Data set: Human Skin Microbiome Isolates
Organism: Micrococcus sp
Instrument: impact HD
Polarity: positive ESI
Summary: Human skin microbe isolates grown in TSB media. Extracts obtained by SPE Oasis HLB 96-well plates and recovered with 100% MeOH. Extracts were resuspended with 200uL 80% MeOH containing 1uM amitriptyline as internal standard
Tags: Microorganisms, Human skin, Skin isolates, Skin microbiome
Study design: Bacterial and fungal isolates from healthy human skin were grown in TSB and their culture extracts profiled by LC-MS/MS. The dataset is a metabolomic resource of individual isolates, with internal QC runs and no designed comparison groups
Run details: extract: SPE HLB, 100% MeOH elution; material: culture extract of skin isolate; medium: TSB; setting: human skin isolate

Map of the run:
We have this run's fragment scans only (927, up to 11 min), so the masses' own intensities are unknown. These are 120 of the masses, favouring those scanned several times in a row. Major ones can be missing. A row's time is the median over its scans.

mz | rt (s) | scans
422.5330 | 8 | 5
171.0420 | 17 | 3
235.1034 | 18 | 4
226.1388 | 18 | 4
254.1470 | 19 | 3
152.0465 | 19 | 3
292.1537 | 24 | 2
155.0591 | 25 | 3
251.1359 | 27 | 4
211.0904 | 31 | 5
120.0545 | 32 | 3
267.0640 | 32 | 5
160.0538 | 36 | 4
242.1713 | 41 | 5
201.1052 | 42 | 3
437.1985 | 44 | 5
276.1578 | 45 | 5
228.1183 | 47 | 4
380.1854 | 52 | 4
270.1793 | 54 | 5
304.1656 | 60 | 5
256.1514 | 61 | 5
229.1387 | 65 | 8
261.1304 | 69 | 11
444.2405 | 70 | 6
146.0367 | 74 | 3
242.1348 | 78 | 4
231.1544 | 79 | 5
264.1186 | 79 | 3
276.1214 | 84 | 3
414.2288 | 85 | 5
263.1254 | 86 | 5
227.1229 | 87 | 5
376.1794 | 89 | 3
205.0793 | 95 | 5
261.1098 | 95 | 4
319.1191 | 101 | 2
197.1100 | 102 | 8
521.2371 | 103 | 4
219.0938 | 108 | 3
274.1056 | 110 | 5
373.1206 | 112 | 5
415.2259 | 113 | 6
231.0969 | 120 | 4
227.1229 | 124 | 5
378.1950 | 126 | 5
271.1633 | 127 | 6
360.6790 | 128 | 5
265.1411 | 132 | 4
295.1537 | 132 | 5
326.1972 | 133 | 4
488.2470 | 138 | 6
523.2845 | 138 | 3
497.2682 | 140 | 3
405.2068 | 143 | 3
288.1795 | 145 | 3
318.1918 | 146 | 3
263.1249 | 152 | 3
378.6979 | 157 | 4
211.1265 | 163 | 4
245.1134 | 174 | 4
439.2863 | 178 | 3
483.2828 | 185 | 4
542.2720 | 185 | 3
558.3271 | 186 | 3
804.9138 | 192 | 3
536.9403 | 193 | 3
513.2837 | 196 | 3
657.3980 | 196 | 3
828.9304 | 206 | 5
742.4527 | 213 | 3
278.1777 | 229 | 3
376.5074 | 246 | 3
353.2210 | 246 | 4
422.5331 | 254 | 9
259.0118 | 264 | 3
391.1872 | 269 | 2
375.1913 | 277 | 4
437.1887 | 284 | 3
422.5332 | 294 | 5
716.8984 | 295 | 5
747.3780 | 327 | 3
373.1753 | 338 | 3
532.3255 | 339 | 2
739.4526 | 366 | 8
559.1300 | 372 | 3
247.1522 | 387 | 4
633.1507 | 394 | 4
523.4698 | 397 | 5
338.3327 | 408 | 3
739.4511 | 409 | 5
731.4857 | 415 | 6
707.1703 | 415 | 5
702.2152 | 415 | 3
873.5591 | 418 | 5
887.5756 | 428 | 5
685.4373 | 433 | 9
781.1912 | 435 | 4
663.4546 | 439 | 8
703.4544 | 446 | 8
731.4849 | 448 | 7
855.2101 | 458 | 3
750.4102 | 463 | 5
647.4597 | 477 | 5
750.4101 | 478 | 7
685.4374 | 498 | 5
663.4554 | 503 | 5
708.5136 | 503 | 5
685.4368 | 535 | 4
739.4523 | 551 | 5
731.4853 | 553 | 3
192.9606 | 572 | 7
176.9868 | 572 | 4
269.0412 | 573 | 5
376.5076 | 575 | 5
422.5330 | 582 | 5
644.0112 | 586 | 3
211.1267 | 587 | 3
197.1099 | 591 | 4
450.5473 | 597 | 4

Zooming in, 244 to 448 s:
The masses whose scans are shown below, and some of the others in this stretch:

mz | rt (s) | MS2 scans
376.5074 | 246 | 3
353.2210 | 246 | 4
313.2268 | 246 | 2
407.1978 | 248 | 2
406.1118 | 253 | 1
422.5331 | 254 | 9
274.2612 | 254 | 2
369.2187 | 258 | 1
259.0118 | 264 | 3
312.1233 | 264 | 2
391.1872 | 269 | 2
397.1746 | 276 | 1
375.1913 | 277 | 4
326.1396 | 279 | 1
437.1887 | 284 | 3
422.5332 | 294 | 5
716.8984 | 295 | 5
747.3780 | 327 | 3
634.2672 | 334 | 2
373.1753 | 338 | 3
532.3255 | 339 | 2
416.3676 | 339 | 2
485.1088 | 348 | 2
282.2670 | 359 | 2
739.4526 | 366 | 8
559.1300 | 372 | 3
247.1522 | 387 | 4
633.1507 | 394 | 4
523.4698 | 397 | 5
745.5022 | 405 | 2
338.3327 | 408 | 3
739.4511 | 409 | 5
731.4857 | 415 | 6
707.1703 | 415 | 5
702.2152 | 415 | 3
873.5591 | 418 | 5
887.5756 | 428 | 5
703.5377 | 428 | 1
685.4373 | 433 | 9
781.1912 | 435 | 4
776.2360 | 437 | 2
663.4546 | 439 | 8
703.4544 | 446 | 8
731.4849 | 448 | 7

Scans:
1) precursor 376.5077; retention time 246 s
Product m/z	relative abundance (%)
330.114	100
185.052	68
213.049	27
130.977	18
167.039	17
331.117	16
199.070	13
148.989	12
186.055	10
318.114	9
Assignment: Likely inorganic or metal-containing ion. A better scan would help confirm this.

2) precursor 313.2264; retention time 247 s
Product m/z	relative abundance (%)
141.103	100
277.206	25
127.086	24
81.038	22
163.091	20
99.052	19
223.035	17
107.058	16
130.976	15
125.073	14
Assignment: Neutral losses: 2 H2O to 277.206.

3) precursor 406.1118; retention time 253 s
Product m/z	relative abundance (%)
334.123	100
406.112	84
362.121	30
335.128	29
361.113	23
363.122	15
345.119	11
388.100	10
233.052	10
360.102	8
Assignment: Neutral losses: H2O to 388.100, CO2 to 362.121.

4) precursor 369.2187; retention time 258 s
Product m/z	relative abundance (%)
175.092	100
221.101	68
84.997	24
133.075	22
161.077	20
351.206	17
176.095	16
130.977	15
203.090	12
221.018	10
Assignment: Neutral losses: H2O to 351.206.

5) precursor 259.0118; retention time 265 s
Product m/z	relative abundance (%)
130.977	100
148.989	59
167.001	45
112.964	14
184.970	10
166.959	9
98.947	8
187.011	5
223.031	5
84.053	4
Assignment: Likely inorganic or metal-containing ion. A better scan would help confirm this.

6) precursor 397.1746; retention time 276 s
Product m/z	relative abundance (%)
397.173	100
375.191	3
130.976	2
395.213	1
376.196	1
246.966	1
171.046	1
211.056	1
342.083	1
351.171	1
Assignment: Best ion formula, uncertain: C20H26N2NaO5+. A better scan would help confirm this.

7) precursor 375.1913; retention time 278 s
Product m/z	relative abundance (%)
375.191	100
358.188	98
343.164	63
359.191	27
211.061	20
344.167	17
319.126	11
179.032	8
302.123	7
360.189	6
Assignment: Neutral losses: CH4O to 343.164. Best ion formula, uncertain: C20H27N2O5+. Another ion of the same compound would help confirm this.

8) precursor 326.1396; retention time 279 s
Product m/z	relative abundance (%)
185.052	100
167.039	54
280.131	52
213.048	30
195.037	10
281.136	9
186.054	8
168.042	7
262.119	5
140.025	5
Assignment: Best ion formula, uncertain: C19H20NO4+. Much of the strong signal is not assigned to this ion.

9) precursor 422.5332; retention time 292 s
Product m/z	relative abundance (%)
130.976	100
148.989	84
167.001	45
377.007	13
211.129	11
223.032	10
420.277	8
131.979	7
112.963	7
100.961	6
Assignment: Likely inorganic or metal-containing ion.

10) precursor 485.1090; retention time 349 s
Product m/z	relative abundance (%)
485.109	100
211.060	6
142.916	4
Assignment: Likely siloxane background ion. A better scan would help confirm this.

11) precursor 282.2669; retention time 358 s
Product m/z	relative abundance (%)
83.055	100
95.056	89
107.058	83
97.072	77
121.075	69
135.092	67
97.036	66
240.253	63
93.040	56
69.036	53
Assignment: No confident match or formula.

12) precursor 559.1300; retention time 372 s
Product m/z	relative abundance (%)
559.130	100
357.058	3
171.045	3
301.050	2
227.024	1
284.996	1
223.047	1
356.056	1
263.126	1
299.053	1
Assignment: Best ion formula, uncertain: C26H25ClN6NaO3S+. A better scan would help confirm this.
Possible structures for C26H25ClN6O3S [M+Na]+ (probability): N#CCCN(C1CCCC1)S(=O)(=O)c1ccc(Nc2ncc3c(n2)-c2ccc(Cl)cc2NC(=O)C3)cc1 0.08 | [C-]#[N+]CCN(C1CCCC1)S(=O)(=O)c1ccc(Nc2ncc3c(n2)-c2ccc(Cl)cc2NC(=O)C3)cc1 0.03 | none of these 0.89

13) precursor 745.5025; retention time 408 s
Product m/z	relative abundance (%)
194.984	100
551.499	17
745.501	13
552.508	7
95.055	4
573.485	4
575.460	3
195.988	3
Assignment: Best ion formula, uncertain: C40H74O10P+.

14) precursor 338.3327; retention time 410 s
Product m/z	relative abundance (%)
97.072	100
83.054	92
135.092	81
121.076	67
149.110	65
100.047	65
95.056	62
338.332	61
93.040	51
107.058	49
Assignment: Low-mass fragments fit 121.076 C7H9N2+.

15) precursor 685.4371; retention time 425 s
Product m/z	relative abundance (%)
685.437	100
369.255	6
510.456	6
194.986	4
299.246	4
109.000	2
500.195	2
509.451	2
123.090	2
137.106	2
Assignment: Best ion formula, uncertain: C37H67O7P2+. A better scan would help confirm this.

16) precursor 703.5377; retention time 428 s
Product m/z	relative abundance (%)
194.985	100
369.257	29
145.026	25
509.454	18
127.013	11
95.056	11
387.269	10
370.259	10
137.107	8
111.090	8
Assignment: Low-mass fragments fit 137.107 C8H13N2+.

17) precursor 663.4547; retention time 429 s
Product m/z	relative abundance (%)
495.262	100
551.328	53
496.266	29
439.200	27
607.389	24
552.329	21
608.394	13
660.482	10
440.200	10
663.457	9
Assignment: Composition C42H64O4P+; not identified further. A better scan would help confirm this.

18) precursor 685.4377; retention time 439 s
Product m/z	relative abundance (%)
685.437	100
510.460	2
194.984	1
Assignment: Best ion formula, uncertain: C42H63NaO4P+. Another ion of the same compound would help confirm this.

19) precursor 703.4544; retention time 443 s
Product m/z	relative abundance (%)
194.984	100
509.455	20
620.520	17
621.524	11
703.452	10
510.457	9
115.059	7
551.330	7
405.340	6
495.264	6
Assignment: Best ion formula, uncertain: C35H69NaO10P+.

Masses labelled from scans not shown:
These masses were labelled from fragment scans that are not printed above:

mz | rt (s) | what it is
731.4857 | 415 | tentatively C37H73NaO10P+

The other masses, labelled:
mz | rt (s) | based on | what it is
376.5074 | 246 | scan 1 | probably an inorganic or metal-containing ion
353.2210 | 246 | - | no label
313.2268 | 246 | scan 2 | no label
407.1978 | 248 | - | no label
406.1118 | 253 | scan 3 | no label
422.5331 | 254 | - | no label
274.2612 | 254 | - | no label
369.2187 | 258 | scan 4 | no label
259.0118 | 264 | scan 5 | probably an inorganic or metal-containing ion
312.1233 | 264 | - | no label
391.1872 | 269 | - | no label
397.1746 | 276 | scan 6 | tentatively C20H26N2NaO5+
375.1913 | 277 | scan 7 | tentatively C20H27N2O5+
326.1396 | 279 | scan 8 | tentatively C19H20NO4+ (the spectrum may be mixed)
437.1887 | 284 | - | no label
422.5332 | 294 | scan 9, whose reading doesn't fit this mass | no label
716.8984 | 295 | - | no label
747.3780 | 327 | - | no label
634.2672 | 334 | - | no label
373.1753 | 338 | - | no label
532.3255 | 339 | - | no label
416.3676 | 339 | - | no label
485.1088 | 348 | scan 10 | probably a siloxane background ion
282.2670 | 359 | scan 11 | no label
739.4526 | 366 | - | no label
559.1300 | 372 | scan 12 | tentatively C26H25ClN6NaO3S+
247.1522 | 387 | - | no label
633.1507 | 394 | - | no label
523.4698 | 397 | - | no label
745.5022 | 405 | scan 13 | tentatively C40H74O10P+
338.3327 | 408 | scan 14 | no label
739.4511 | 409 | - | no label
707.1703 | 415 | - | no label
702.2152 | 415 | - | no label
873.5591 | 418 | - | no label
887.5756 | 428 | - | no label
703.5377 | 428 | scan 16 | no label
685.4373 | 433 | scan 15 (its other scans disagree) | tentatively C37H67O7P2+
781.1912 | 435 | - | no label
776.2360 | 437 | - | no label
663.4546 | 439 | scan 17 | probably C42H64O4P+
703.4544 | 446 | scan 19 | tentatively C35H69NaO10P+
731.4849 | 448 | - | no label